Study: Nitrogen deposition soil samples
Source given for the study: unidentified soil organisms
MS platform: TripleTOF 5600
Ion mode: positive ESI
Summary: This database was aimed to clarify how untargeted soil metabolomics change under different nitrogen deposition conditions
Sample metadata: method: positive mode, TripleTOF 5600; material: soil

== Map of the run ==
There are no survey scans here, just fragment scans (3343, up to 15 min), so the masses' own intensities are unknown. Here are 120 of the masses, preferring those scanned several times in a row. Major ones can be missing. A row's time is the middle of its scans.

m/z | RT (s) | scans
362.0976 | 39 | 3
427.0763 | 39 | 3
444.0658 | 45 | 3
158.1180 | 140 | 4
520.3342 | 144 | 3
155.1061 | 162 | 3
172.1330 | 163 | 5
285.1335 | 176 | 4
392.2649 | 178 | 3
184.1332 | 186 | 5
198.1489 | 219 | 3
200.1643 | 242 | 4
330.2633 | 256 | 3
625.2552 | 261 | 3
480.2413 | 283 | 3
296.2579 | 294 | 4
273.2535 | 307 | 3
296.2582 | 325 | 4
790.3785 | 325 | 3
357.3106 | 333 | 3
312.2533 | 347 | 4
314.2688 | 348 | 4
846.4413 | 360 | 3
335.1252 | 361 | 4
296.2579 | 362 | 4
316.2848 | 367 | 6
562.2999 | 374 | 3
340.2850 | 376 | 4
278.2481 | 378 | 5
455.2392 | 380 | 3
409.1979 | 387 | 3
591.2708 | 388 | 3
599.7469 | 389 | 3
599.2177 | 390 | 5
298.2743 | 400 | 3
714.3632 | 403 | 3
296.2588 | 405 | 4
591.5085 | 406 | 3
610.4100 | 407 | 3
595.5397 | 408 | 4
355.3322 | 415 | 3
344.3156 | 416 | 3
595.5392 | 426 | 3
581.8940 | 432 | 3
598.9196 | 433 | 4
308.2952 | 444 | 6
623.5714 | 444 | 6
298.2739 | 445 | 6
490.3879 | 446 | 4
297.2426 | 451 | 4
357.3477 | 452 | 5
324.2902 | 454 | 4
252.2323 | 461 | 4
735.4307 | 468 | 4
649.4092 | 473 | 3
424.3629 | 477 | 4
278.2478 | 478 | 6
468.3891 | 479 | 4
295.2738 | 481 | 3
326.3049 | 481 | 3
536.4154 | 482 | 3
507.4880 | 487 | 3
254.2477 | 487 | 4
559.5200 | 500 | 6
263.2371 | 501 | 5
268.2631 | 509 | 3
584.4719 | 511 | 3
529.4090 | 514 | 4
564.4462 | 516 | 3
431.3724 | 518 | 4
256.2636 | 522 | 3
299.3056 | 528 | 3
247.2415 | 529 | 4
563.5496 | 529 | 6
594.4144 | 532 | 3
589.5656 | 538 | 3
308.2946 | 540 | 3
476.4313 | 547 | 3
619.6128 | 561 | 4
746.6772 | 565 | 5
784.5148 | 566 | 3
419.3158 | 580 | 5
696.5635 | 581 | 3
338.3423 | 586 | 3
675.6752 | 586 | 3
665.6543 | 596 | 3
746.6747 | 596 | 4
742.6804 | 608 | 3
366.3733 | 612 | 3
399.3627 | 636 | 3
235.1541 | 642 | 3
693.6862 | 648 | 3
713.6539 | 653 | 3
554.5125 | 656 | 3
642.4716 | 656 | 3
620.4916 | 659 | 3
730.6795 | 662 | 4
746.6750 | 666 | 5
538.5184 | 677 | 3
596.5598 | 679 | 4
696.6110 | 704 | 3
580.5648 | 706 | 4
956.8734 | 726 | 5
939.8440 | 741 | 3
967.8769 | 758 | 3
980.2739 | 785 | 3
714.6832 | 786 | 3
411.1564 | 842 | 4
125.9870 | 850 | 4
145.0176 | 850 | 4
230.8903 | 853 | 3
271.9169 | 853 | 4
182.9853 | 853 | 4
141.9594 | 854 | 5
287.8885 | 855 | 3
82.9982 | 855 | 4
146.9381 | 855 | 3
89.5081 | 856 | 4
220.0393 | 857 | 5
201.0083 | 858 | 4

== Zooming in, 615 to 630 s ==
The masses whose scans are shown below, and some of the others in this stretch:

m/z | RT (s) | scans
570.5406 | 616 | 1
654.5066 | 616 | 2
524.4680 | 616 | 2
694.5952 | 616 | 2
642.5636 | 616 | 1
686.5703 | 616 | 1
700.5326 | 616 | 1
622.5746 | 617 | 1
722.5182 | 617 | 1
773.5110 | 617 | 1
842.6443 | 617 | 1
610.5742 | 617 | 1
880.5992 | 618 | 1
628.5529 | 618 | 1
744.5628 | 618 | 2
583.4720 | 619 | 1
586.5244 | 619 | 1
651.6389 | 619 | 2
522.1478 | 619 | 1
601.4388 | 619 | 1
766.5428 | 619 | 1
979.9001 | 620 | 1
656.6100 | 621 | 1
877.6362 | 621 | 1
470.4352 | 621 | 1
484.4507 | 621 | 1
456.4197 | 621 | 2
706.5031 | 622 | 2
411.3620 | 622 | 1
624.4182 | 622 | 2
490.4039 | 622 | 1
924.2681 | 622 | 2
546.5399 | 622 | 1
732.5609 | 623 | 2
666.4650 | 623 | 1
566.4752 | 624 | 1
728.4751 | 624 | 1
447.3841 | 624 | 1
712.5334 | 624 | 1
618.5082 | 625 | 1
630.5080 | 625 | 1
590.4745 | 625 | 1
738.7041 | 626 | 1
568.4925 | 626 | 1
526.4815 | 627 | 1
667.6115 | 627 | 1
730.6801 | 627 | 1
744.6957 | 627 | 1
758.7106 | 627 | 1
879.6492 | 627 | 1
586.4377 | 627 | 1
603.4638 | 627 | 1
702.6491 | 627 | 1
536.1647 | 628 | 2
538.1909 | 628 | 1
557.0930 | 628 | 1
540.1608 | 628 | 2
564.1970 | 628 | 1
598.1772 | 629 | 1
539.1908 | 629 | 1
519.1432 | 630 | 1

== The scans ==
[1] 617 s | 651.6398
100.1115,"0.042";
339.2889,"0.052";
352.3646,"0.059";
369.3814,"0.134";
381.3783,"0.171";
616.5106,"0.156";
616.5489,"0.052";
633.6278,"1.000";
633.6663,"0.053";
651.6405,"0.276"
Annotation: Losses from the precursor: H2O to 633.6278. Tentative formulas, best first: C41H83N2O3+ 0.90. The first would be C41H82N2O3 as [M+H]+. Assuming C41H83N2O3+: assigned product ions: 633.6278 C41H81N2O2+, 339.2889 C21H39O3+, 100.1115 C6H14N+.

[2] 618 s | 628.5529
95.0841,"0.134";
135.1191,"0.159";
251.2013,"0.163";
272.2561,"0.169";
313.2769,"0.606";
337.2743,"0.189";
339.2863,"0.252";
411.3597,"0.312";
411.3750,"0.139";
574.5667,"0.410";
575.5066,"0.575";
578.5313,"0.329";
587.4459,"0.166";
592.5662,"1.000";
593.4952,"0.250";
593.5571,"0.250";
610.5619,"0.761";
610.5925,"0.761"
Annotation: Ion formula probably C37H74NO6+. Much of the strong signal is not assigned to this ion.

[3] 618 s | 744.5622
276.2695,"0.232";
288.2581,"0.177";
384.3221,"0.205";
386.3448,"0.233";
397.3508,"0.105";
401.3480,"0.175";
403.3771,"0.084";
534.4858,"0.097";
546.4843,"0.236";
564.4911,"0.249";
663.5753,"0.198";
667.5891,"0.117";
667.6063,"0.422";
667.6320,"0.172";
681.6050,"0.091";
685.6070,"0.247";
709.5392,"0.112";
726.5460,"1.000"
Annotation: Ion formula probably C41H78NO10+. A better scan would help confirm this.

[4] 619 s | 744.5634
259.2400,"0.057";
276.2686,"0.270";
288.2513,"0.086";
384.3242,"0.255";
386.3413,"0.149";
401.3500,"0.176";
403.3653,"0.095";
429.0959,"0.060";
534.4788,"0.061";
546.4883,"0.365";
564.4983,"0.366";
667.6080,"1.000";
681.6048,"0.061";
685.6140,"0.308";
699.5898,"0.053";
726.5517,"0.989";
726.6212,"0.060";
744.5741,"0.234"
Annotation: Composition C41H78NO10+; not identified further. Estimated probability 0.91.
Peaks:
- 726.5517 C41H76NO9+ (loss of H2O)
- 564.4983 C35H66NO4+
- 546.4883 C35H64NO3+
- 386.3413 C26H44NO+
- 276.2686 C19H34N+

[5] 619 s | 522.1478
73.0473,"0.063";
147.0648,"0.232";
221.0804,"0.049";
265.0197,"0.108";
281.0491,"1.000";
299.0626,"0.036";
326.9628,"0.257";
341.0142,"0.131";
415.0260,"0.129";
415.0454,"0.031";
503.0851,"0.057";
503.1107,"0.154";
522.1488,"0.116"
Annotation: Likely siloxane background ion. Estimated probability 0.95.

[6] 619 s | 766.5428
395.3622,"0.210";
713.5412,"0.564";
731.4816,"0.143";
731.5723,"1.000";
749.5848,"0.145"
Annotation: Ion formula probably C41H77NNaO10+. Another ion of the same compound would help confirm this.

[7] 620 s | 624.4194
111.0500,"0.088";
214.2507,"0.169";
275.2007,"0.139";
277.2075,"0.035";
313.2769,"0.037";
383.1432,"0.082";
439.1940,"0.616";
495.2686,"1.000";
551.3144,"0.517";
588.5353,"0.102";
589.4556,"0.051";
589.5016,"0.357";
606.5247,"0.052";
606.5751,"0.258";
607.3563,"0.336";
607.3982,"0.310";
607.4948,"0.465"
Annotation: Ion formula probably C38H59NO4P+. Another ion of the same compound would help confirm this.

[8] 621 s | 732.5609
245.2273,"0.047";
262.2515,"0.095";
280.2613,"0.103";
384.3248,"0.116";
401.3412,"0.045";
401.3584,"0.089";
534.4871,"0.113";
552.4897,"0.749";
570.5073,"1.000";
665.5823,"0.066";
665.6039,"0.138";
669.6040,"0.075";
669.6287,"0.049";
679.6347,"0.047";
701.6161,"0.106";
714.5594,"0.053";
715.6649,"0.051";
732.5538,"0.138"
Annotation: A weak lead: HexCer 34:1;O4, C40H77NO10, [M+H]+. Estimated probability 0.51.
Peaks:
- 570.5073 C34H68NO5+
- 552.4897 C38H64O2+•
- 534.4871 C34H64NO3+
- 401.3412 C27H45O2+
- 384.3248 C26H42NO+
- 262.2515 C18H32N+
- 245.2273 C18H29+

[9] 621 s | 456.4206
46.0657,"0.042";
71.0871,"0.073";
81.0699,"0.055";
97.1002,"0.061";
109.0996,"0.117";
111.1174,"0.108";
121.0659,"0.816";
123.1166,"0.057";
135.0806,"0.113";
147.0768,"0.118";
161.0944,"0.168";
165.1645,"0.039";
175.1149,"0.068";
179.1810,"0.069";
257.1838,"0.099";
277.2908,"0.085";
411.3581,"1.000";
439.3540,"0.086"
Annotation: Ion formula probably C31H54NO+. A better scan would help confirm this.

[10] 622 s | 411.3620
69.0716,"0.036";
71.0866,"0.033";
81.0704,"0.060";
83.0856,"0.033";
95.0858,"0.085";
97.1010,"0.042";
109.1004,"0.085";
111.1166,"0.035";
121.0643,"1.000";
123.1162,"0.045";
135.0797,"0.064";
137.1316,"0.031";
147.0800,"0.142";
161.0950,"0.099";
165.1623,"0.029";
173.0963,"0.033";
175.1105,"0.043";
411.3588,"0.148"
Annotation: Composition C29H47O+; not identified further. Estimated probability 1.00.
Peaks:
- 411.3588 C29H47O+ (precursor)
- 147.0800 C10H11O+
- 135.0797 C9H11O+
- 123.1162 C9H15+
- 121.0643 C8H9O+
- 109.1004 C8H13+
- 97.1010 C7H13+
- 95.0858 C7H11+
- 81.0704 C6H9+
Chance of each structure for C29H46O [M+H]+:
- stigmast-1,4-dien-3-one, CCC(CCC(C)C1CCC2C3CCC4=CC(=O)C=CC4(C)C3CCC12C)C(C)C: 40%
- 5DFB5B8A-B23B-476A-A16D-E3081D5A7195, CCC(CCC(C)C1CCC2C3CCC4=CC=CC(=O)C4(C)C3CCC12C)C(C)C: 4%
- other: 56%

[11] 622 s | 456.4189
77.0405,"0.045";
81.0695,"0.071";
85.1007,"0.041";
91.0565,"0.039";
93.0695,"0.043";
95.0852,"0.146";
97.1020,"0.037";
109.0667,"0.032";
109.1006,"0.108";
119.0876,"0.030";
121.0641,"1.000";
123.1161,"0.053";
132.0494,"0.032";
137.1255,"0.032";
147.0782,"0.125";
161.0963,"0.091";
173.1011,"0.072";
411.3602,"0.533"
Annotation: Composition C31H54NO+; not identified further. Estimated probability 0.97.
Peaks:
- 411.3602 C29H47O+ (loss of C2H7N)
- 161.0963 C11H13O+
- 123.1161 C9H15+
- 121.0641 C8H9O+
- 109.1006 C8H13+
- 95.0852 C7H11+
- 93.0695 C7H9+
- 85.1007 C6H13+
- 81.0695 C6H9+

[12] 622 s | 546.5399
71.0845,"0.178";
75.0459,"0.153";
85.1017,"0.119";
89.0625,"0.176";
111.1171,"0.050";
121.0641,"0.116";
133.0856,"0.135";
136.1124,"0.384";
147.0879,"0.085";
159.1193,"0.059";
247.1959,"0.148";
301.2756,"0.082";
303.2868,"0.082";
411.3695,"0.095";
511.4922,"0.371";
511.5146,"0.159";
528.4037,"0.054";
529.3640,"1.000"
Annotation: Fragments with one fitting formula: 136.1124 C9H14N+, 85.1017 C6H13+, 71.0845 C5H11+.

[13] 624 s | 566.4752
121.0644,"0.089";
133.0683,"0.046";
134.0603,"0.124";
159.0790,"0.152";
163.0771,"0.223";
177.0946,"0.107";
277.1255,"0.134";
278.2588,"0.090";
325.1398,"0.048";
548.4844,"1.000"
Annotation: Composition C32H65NNaO5+; not identified further. Another ion of the same compound would help confirm this.

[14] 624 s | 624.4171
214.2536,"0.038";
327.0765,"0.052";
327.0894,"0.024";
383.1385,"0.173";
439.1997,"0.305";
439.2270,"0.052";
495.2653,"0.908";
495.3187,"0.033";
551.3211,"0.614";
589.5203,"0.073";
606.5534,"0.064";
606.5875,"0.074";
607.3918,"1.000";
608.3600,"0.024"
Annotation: Ion formula probably C38H59NO4P+. Estimated probability 0.64.
Peaks:
- 607.3918 C38H56O4P+ (loss of NH3)
- 495.2653 C30H40O4P+
- 383.1385 C22H24O4P+
- 327.0765 C18H16O4P+
Chance of each structure for C38H55O4P [M+NH4]+:
- CC(C)(C)c1ccc(OP(=O)(Oc2ccc(C(C)(C)C)cc2C(C)(C)C)Oc2ccc(C(C)(C)C)cc2C(C)(C)C)cc1 (in silico): 15%
- other: 85%

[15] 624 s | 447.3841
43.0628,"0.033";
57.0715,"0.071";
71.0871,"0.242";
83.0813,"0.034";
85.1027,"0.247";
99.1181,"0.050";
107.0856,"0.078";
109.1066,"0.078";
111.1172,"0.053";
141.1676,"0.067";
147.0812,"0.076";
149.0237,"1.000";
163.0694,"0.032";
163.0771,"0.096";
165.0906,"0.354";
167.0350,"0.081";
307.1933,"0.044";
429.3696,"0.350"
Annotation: Composition C29H51O3+; not identified further. A better scan would help confirm this.

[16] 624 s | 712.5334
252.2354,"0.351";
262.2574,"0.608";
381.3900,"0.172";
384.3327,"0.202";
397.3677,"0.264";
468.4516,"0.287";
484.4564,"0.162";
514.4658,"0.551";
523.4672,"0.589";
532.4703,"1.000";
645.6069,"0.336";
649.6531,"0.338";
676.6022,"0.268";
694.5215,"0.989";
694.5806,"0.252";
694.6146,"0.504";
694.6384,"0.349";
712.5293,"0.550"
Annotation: A weak lead: HexCer 34:3;O3, C40H73NO9, [M+H]+.

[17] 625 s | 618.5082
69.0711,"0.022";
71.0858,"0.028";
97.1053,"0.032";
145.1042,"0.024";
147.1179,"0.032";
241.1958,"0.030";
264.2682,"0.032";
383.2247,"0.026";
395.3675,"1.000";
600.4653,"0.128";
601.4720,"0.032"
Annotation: Tentative formulas, best first: C38H68NO5+ 0.72. The first would be C38H64O5 as [M+NH4]+.

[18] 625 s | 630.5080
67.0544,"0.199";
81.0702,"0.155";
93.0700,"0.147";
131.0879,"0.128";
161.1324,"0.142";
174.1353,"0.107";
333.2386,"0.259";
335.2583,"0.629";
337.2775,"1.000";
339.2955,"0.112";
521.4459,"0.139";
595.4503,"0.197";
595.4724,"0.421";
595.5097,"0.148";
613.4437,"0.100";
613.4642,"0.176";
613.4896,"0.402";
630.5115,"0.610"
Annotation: Composition C39H68NO5+; not identified further. Estimated probability 0.99. Class: Glycerolipids.
Peaks:
- 630.5115 C39H68NO5+ (precursor)
- 595.4724 C39H63O4+ (loss of H2O + NH3)
- 521.4459 C32H59NO4+•
- 337.2775 C24H35N+•
- 335.2583 C21H35O3+
- 161.1324 C12H17+
- 93.0700 C7H9+
- 81.0702 C6H9+
- 67.0544 C5H7+

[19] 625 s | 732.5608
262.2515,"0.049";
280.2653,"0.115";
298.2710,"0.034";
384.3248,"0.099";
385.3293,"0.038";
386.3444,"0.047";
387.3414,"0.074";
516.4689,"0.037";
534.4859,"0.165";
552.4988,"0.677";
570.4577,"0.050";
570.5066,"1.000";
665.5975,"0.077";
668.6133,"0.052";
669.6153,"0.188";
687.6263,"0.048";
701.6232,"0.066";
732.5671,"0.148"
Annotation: A weak lead: HexCer 34:1;O4, C40H77NO10, [M+H]+. Estimated probability 0.51.
Peaks:
- 732.5671 C40H78NO10+ (precursor)
- 570.5066 C34H68NO5+
- 552.4988 C34H66NO4+
- 534.4859 C34H64NO3+
- 386.3444 C26H44NO+
- 384.3248 C26H42NO+
- 280.2653 C18H34NO+
- 262.2515 C18H32N+

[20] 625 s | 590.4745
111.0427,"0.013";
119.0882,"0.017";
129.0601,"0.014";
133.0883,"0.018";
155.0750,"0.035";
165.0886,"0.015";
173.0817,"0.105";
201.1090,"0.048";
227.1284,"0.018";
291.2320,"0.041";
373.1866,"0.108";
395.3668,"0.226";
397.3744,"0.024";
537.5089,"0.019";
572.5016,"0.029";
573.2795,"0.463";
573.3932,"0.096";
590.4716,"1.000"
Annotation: Composition C34H65NNaO5+; not identified further. Another ion of the same compound would help confirm this.

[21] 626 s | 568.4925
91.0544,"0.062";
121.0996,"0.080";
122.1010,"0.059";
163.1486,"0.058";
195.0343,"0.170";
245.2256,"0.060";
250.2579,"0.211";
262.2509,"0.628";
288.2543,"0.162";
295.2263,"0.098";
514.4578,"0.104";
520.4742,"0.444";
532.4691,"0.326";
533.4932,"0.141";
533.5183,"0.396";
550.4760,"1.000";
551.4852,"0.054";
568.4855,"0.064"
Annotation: Ion formula probably C34H66NO5+. A better scan would help confirm this.

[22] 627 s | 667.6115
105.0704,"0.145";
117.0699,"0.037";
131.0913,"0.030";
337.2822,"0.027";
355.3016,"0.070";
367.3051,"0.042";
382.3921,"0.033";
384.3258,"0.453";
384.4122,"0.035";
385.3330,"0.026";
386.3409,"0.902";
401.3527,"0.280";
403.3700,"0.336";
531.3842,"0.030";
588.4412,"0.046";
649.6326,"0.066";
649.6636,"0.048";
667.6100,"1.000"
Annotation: Ion C44H79N2O2+, likely [M+H]+ of C44H78N2O2; structure open. Estimated probability 0.72.
Peaks:
- 667.6100 C44H79N2O2+ (precursor)
- 403.3700 C26H47N2O+
- 401.3527 C26H45N2O+
- 386.3409 C26H44NO+
- 384.3258 C26H42NO+
- 355.3016 C25H39O+
- 117.0699 C9H9+
- 105.0704 C8H9+
Chance of each structure for C44H78N2O2 [M+H]+:
- CCCCCCCCC=CCCCCCCCC(=O)NCc1cccc(CNC(=O)CCCCCCCCCCCCCCCCC)c1 (in silico): 11%
- CCCCCCCCC=CCCCCCCCC(=O)NCc1ccc(CNC(=O)CCCCCCCCCCCCCCCCC)cc1 (in silico): 6%
- other: 83%

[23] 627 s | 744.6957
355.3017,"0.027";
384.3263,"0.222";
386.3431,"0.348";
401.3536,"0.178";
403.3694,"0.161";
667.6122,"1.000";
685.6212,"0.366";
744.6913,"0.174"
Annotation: Losses from the precursor: C3H9N to 685.6212. Tentative formulas, best first: C47H90N3O3+ 0.49.

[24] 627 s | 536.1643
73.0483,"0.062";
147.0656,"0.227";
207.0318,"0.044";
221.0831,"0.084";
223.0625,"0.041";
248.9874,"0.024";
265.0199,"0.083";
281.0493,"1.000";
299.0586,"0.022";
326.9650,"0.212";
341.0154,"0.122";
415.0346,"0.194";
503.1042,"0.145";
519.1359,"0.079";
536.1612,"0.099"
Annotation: Likely siloxane background ion. Estimated probability 0.95.

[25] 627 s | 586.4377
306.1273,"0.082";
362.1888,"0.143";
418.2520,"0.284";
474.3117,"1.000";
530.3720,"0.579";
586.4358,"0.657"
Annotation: Ion C36H61NO3P+, likely [M+H]+ of C36H60NO3P; structure open. Estimated probability 0.82. Class: Benzene and substituted derivatives.
Peaks:
- 586.4358 C36H61NO3P+ (precursor)
- 474.3117 C28H45NO3P+
- 418.2520 C24H37NO3P+
- 362.1888 C20H29NO3P+
Chance of each structure for C36H60NO3P [M+H]+:
- CCCCN(CCCC)P(=O)(Oc1ccc(C(C)(C)C)cc1C(C)(C)C)Oc1ccc(C(C)(C)C)cc1C(C)(C)C (in silico): 11%
- CC(C)(C)c1cc(C(C)(C)C)c(OP(N)(=O)Oc2c(C(C)(C)C)cc(C(C)(C)C)cc2C(C)(C)C)c(C(C)(C)C)c1 (in silico): 3%
- other: 86%

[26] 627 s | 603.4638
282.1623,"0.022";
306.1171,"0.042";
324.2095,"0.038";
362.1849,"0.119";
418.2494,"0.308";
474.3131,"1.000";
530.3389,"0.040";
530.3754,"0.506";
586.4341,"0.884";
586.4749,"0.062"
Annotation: Appears at about the same time as scan 25, and the two masses fit one molecule, C36H60NO3P, as [M+H]+ there and [M+NH4]+ here. The ion is then C36H64N2O3P+.
Peaks:
- 530.3754 C32H53NO3P+ (loss of C4H11N)
- 474.3131 C28H45NO3P+
- 418.2494 C24H37NO3P+

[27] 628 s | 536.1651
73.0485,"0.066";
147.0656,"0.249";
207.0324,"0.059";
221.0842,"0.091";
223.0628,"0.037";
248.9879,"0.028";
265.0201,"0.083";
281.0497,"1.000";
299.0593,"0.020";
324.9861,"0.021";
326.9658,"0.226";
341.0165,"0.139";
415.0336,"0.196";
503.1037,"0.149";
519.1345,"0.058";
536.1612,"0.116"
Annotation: Likely siloxane background ion. Estimated probability 0.95.

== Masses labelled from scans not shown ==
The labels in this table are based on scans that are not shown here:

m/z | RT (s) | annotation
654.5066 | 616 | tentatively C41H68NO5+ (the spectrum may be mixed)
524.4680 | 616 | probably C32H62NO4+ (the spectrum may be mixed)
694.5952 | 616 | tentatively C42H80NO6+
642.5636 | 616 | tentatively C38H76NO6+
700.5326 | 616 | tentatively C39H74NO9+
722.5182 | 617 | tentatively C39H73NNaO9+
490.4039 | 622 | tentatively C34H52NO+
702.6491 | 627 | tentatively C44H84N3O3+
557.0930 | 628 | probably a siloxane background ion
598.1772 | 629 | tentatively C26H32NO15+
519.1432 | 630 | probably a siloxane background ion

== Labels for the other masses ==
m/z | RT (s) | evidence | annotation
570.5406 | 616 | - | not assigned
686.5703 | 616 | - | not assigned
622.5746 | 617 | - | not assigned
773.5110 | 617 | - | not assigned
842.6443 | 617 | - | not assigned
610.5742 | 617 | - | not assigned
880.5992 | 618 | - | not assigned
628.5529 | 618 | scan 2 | tentatively C37H74NO6+ (the spectrum may be mixed)
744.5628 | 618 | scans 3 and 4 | tentatively C41H78NO10+
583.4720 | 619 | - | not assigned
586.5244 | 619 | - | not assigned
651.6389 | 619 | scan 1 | not assigned
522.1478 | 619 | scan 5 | probably a siloxane background ion
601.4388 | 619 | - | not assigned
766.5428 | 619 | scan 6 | tentatively C41H77NNaO10+
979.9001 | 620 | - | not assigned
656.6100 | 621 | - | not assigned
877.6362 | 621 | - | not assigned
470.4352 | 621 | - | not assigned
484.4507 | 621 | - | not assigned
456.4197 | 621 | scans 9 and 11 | tentatively C31H54NO+
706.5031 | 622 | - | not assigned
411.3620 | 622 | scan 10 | C29H47O+
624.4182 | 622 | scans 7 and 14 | tentatively C38H59NO4P+
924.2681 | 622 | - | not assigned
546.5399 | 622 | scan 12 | not assigned
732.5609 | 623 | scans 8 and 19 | tentatively HexCer 34:1;O4, C40H77NO10 [M+H]+
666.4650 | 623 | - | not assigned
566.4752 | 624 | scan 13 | probably C32H65NNaO5+
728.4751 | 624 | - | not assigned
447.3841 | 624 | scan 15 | probably C29H51O3+
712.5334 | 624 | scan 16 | tentatively HexCer 34:3;O3, C40H73NO9 [M+H]+
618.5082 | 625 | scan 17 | not assigned
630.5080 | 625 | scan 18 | C39H68NO5+
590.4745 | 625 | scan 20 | probably C34H65NNaO5+
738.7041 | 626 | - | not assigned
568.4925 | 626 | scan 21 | tentatively C34H66NO5+
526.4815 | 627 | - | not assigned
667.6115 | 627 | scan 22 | probably C44H78N2O2 [M+H]+
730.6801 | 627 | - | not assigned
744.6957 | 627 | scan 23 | not assigned
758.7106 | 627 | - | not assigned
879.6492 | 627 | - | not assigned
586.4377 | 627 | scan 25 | probably C36H60NO3P [M+H]+
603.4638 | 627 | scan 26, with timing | probably [M+NH4]+ of the molecule that gives 586.4377 (C36H60NO3P)
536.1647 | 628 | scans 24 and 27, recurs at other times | probably a siloxane background ion (perhaps background, or a peak's tail)
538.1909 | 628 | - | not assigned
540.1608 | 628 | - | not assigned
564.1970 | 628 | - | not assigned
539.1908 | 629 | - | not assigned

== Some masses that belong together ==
- At 627 s, 2 masses probably come from one molecule, C36H60NO3P: 586.4377 [M+H]+ and 603.4638 [M+NH4]+.